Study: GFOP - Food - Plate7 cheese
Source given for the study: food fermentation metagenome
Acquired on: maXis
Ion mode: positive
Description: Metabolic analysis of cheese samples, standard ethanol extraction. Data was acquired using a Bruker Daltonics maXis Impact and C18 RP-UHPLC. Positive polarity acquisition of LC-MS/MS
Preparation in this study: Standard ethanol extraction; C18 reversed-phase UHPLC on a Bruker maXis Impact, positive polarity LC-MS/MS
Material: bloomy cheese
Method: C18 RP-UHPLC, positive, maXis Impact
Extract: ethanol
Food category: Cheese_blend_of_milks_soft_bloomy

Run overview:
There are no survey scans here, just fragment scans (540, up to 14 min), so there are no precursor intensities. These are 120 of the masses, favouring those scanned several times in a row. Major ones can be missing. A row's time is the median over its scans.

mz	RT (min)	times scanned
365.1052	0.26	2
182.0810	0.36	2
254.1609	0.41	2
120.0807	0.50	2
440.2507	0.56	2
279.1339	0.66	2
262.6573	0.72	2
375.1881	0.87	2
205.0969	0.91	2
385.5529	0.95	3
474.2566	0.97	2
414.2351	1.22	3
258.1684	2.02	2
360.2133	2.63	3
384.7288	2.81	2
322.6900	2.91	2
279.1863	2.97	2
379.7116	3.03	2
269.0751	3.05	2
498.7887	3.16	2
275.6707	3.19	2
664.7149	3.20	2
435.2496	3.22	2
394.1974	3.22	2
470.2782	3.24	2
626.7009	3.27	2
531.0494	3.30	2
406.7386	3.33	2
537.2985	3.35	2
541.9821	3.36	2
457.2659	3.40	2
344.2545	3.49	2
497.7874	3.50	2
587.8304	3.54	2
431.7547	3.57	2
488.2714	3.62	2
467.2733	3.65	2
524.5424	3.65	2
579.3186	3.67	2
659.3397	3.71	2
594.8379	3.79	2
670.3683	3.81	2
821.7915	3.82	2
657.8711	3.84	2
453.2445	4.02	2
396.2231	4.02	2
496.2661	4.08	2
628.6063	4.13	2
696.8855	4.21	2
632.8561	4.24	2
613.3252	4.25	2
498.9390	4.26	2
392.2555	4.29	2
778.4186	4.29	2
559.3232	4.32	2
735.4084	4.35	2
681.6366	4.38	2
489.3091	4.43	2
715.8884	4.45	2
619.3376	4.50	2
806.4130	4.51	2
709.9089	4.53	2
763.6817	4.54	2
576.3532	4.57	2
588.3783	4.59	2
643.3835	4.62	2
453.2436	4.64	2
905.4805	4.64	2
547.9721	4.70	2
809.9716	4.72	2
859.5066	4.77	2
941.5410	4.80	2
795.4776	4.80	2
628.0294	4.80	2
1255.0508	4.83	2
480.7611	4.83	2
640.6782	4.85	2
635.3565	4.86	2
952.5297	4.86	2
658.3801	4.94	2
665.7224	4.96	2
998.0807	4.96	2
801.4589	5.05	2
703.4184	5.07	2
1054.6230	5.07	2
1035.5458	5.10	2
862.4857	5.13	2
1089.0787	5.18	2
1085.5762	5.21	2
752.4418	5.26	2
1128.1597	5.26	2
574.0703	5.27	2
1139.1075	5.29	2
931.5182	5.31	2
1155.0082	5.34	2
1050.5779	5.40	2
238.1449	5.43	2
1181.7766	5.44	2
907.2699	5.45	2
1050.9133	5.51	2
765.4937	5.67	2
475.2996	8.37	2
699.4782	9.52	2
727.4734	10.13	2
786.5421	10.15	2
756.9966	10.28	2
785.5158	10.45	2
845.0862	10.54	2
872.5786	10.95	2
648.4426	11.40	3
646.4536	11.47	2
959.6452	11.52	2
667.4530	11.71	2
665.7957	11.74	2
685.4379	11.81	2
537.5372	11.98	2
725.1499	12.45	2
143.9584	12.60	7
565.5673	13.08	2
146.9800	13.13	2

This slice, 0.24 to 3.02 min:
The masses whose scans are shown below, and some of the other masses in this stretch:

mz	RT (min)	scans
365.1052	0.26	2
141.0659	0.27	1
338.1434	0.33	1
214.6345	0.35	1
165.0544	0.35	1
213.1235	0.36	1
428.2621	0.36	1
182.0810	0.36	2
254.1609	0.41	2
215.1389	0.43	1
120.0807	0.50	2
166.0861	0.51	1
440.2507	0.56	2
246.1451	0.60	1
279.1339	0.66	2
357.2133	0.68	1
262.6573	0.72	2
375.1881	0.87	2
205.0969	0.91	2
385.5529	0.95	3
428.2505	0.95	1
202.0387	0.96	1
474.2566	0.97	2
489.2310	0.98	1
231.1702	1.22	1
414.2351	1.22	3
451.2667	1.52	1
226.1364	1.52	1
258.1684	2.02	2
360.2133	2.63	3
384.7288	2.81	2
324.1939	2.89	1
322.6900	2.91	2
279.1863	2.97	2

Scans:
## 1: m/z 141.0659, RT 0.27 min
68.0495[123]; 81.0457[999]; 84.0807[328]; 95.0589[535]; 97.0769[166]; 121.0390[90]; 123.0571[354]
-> Neutral losses: CO2 to 97.0769, C2H4O2 to 81.0457. Fragments: 97.0769 C5H9N2+, 81.0457 C4H5N2+, 68.0495 C4H6N+. [M+H]+ of C6H8N2O2; best candidate, uncertain: imidazole propionate, O=C(O)CCc1c[nH]cn1. Confidence 0.69. Likely class: Azoles.
Possible structures for C6H8N2O2 [M+H]+ (probability): imidazole propionate, O=C(O)CCc1c[nH]cn1: 0.69; something else: 0.31

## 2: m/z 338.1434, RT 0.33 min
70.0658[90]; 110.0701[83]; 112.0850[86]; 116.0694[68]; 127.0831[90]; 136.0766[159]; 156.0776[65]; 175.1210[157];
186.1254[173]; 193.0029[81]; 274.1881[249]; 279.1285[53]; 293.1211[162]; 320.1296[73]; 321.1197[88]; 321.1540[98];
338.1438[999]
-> Neutral losses: CH3NO to 293.1211. Composition C12H21N5NaO5+; not identified further. Confidence 0.97. Likely class: Carboxylic acids and derivatives. A better scan would help confirm this.

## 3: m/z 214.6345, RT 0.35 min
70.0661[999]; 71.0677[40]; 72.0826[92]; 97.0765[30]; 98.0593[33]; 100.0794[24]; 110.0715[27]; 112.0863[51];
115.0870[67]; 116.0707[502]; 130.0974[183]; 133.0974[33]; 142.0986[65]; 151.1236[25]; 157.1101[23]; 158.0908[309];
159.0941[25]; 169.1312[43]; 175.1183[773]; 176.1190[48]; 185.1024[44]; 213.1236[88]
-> Unassigned.

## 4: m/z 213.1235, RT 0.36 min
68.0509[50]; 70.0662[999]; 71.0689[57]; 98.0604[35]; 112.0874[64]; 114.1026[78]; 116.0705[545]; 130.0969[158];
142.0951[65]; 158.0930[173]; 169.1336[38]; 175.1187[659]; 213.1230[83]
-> Composition C10H17N2O3+; not identified further. A better scan would help confirm this.

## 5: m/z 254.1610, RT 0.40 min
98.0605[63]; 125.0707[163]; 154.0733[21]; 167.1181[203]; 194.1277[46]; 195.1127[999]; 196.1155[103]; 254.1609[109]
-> Peaks explained: 195.1127 C10H15N2O2+, 167.1181 C9H15N2O+. Tentatively Verpacamide A, NC(N)=NCCCC1NC(=O)C2CCCN2C1=O or a related isomer (C11H19N5O2, [M+H]+). Confidence 0.59. Likely class: Carboxylic acids and derivatives.

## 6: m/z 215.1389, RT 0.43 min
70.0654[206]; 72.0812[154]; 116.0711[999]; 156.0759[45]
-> Peaks explained: 116.0711 C5H10NO2+, 72.0812 C4H10N+, 70.0654 C4H8N+. Likely Valylproline, CC(C)C(N)C(=O)N1CCCC1C(=O)O or a close isomer (C10H18N2O3, [M+H]+). Confidence 0.76.

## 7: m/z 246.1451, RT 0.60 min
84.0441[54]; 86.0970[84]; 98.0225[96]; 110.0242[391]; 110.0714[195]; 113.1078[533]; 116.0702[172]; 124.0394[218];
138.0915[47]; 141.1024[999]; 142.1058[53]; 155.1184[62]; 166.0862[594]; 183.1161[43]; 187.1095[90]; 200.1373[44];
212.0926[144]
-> Assigned ions: 166.0862 C9H12NO2+, 141.1024 C7H13N2O+, 113.1078 C6H13N2+. Tentatively Asn-Leu, CC(C)CC(NC(=O)C(N)CC(N)=O)C(=O)O or a related isomer (C10H19N3O4, [M+H]+). Confidence 0.64.

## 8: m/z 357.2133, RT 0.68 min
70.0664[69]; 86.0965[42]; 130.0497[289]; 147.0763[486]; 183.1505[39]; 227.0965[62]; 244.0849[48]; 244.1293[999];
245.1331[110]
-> Assigned product ions: 244.1293 C10H18N3O4+, 147.0763 C5H11N2O3+, 130.0497 C5H8NO3+. Tentatively Ile-Pro-Gln, CCC(C)C(N)C(=O)N1CCCC1C(=O)NC(CCC(N)=O)C(=O)O or a related isomer (C16H28N4O5, [M+H]+). Confidence 0.53.
Possible structures for C16H28N4O5 [M+H]+ (probability): Ile-Pro-Gln, CCC(C)C(N)C(=O)N1CCCC1C(=O)NC(CCC(N)=O)C(=O)O: 0.38; Leu-Pro-Gln, CC(C)CC(N)C(=O)N1CCCC1C(=O)NC(CCC(N)=O)C(=O)O: 0.20; something else: 0.42

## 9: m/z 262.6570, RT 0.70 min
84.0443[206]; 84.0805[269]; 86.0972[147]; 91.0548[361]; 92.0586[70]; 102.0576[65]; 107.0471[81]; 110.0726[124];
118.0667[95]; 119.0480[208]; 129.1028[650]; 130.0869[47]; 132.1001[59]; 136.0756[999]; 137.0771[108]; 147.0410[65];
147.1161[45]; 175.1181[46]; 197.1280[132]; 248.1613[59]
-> No confident match or formula.

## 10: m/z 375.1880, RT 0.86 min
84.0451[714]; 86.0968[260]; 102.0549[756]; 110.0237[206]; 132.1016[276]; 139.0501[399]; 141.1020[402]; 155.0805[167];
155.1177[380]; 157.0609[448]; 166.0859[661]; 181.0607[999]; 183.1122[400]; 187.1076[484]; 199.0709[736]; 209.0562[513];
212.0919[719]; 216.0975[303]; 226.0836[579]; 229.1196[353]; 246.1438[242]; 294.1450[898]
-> Assigned ions: 294.1450 C14H20N3O4+, 212.0919 C10H14NO4+, 199.0709 C8H11N2O4+, 181.0607 C8H9N2O3+, 102.0549 C4H8NO2+, 84.0451 C4H6NO+. Tentatively Glu-Asn-Leu, CC(C)CC(NC(=O)C(CC(N)=O)NC(=O)C(N)CCC(=O)O)C(=O)O or a related isomer (C15H26N4O7, [M+H]+). Confidence 0.51.
Possible structures for C15H26N4O7 [M+H]+ (probability): Glu-Asn-Leu, CC(C)CC(NC(=O)C(CC(N)=O)NC(=O)C(N)CCC(=O)O)C(=O)O: 0.21; Glu-Asn-Ile, CCC(C)C(NC(=O)C(CC(N)=O)NC(=O)C(N)CCC(=O)O)C(=O)O: 0.07; something else: 0.72

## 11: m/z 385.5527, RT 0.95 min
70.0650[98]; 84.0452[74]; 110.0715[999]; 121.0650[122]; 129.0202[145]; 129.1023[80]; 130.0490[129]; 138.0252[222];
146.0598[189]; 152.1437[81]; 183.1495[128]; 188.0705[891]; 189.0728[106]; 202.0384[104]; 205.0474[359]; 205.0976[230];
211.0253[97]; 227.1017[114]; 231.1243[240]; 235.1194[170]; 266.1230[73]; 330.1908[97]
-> Low-mass fragments fit 152.1437 C10H18N+, 84.0452 C4H6NO+, 70.0650 C4H8N+.

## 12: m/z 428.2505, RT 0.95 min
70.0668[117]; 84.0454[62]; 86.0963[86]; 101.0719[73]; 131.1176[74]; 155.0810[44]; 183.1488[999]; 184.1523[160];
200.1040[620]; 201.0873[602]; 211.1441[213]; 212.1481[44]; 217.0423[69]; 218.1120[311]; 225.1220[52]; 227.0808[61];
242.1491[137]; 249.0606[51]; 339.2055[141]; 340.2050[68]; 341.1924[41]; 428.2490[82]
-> Assigned ions: 201.0873 C8H13N2O4+, 200.1040 C8H14N3O3+, 183.1488 C10H19N2O+. Tentatively CC(C)CC(NC(=O)C1CCCN1)C(=O)NC(CCC(N)=O)C(=O)NC(C)C(=O)O or a related isomer (C19H33N5O6, [M+H]+). Confidence 0.53.
Possible structures for C19H33N5O6 [M+H]+ (probability): CC(C)CC(NC(=O)C1CCCN1)C(=O)NC(CCC(N)=O)C(=O)NC(C)C(=O)O: 0.32; CCC(C)C(NC(=O)C1CCCN1)C(=O)NC(CCC(N)=O)C(=O)NC(C)C(=O)O: 0.25; something else: 0.43

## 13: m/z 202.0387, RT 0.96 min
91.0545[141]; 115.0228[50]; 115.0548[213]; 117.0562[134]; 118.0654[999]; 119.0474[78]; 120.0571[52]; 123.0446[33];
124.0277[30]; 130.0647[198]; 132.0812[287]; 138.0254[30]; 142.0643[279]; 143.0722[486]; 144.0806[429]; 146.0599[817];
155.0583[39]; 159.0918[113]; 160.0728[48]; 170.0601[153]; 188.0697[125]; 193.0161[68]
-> Not annotated.

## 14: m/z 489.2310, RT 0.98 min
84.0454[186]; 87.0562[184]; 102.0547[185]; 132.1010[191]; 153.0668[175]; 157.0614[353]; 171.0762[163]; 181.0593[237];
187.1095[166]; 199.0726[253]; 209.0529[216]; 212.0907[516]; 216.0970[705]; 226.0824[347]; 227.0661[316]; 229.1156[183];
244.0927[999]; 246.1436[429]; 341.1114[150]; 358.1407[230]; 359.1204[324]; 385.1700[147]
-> Assigned ions: 359.1204 C13H19N4O8+, 358.1407 C18H20N3O5+, 244.0927 C9H14N3O5+, 227.0661 C9H11N2O5+, 226.0824 C9H12N3O4+, 157.0614 C6H9N2O3+. Tentatively CCC(C)C(NC(=O)C(CC(N)=O)NC(=O)C(CCC(=O)O)NC(=O)C(N)CC(N)=O)C(=O)O or a related isomer (C19H32N6O9, [M+H]+). Confidence 0.52.
Possible structures for C19H32N6O9 [M+H]+ (probability): CCC(C)C(NC(=O)C(CC(N)=O)NC(=O)C(CCC(=O)O)NC(=O)C(N)CC(N)=O)C(=O)O: 0.25; CC(C)CC(NC(=O)C(CC(N)=O)NC(=O)C(CCC(=O)O)NC(=O)C(N)CC(N)=O)C(=O)O (in silico): 0.08; something else: 0.67

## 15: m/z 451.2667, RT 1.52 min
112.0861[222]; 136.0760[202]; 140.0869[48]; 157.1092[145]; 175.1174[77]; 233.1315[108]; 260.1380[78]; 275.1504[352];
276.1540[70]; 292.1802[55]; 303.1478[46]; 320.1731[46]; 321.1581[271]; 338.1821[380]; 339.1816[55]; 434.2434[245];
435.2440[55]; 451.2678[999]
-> Assigned ions: 338.1821 C15H24N5O4+, 275.1504 C14H19N4O2+, 112.0861 C5H10N3+. Tentatively Arg-Tyr-Ile, CCC(C)C(NC(=O)C(Cc1ccc(O)cc1)NC(=O)C(N)CCCN=C(N)N)C(=O)O or a related isomer (C21H34N6O5, [M+H]+). Confidence 0.52.

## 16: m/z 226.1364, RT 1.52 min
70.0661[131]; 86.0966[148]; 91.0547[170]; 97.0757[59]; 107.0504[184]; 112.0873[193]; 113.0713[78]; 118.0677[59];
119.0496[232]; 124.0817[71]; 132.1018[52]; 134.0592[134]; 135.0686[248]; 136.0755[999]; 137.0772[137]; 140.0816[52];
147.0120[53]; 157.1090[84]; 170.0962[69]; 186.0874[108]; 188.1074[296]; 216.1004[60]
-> Low-mass fragments fit 97.0757 C5H9N2+, 91.0547 C7H7+, 86.0966 C5H12N+, 70.0661 C4H8N+.

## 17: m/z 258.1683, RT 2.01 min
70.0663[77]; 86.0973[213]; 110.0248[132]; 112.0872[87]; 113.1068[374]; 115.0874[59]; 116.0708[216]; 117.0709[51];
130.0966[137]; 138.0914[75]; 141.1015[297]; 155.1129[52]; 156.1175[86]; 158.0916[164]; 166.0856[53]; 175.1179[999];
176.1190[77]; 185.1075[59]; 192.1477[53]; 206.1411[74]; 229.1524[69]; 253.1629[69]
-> Tentative composition C13H24NO4+. The call may need more than this one scan. Some main peaks are unassigned, so the spectrum may be mixed.

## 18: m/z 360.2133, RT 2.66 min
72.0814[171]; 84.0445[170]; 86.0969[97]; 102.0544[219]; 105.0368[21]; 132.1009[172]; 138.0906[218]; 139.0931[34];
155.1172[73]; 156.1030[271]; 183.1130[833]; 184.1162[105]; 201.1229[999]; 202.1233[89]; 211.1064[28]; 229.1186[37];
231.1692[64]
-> Tentatively Glu-Val-Leu, CC(C)CC(NC(=O)C(NC(=O)C(N)CCC(=O)O)C(C)C)C(=O)O or a related isomer (C16H29N3O6, [M+H]+). Confidence 0.52.
Possible structures for C16H29N3O6 [M+H]+ (probability): Glu-Val-Leu, CC(C)CC(NC(=O)C(NC(=O)C(N)CCC(=O)O)C(C)C)C(=O)O: 0.32; Glu-Val-Ile, CCC(C)C(NC(=O)C(NC(=O)C(N)CCC(=O)O)C(C)C)C(=O)O: 0.11; something else: 0.57

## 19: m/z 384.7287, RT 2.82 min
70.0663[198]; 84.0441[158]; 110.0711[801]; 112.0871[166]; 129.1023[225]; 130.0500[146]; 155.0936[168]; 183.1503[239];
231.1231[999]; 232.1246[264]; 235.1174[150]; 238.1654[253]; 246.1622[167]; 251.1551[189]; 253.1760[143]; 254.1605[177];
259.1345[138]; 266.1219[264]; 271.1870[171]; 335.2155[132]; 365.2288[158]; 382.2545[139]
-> Low-mass fragments fit 130.0500 C5H8NO3+, 110.0711 C5H8N3+, 84.0441 C4H6NO+.

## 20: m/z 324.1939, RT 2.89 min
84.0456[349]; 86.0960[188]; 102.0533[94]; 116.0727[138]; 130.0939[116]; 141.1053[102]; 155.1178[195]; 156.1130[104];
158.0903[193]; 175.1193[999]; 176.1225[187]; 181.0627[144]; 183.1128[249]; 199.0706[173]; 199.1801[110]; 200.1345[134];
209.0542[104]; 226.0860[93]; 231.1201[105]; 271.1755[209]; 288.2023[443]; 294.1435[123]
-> Low-mass fragments fit 86.0960 C5H12N+.

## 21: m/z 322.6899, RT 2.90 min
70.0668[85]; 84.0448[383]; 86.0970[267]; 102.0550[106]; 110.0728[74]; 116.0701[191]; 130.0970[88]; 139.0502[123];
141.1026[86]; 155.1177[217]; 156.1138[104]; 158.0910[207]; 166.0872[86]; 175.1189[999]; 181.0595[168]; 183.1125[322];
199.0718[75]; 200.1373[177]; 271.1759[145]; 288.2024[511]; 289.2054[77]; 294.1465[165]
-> Low-mass fragments fit 116.0701 C5H10NO2+, 102.0550 C4H8NO2+, 86.0970 C5H12N+, 84.0448 C4H6NO+.

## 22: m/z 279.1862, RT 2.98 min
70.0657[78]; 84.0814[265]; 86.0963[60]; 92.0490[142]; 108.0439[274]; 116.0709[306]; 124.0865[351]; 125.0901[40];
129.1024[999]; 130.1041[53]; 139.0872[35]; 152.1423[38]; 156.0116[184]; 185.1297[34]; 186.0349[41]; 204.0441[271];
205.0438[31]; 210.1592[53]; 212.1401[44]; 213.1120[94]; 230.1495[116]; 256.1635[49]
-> Low-mass fragments fit 116.0709 C5H10NO2+, 92.0490 C6H6N+, 86.0963 C5H12N+, 84.0814 C5H10N+, 70.0657 C4H8N+.

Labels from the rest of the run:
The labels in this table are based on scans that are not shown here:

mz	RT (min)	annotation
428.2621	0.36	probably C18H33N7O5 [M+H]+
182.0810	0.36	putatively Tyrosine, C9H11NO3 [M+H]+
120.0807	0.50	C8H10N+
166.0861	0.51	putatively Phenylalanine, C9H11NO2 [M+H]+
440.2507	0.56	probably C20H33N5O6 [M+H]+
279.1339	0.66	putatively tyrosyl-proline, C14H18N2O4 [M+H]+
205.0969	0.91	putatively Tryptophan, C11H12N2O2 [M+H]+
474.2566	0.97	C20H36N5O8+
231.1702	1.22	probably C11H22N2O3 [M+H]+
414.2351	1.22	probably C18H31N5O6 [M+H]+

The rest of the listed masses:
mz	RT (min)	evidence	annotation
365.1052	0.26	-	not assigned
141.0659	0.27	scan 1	tentatively imidazole propionate, C6H8N2O2 [M+H]+
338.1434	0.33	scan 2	probably C12H21N5NaO5+
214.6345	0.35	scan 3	not assigned
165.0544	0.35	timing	probably [M+H-NH3]+ of the molecule that gives 182.0810 (putatively Tyrosine)
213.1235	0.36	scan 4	probably C10H17N2O3+
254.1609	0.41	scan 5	tentatively Verpacamide A or an isomer, C11H19N5O2 [M+H]+
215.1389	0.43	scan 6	likely Valylproline or an isomer, C10H18N2O3 [M+H]+
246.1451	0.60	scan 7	tentatively Asn-Leu or an isomer, C10H19N3O4 [M+H]+
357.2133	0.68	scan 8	tentatively Ile-Pro-Gln or an isomer, C16H28N4O5 [M+H]+
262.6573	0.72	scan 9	not assigned
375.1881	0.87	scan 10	tentatively Glu-Asn-Leu or an isomer, C15H26N4O7 [M+H]+
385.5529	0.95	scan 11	not assigned
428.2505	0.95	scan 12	tentatively CC(C)CC(NC(=O)C1CCCN1)C(=O)NC(CCC(N)=O)C(=O)NC(C)C(=O)O or an isomer, C19H33N5O6 [M+H]+
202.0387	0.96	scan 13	not assigned
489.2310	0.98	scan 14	tentatively CCC(C)C(NC(=O)C(CC(N)=O)NC(=O)C(CCC(=O)O)NC(=O)C(N)CC(N)=O)C(=O)O or an isomer, C19H32N6O9 [M+H]+
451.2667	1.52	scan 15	tentatively Arg-Tyr-Ile or an isomer, C21H34N6O5 [M+H]+
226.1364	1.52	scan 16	not assigned
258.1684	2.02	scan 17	tentatively C13H24NO4+ (the spectrum may be mixed)
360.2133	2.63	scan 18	tentatively Glu-Val-Leu or an isomer, C16H29N3O6 [M+H]+
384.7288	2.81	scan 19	not assigned
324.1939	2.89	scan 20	not assigned
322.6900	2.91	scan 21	not assigned
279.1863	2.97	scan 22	not assigned

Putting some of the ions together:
- At 0.36 min, 2 masses probably come from one molecule, putatively Tyrosine (C9H11NO3): 182.0810 [M+H]+ and 165.0544 [M+H-NH3]+.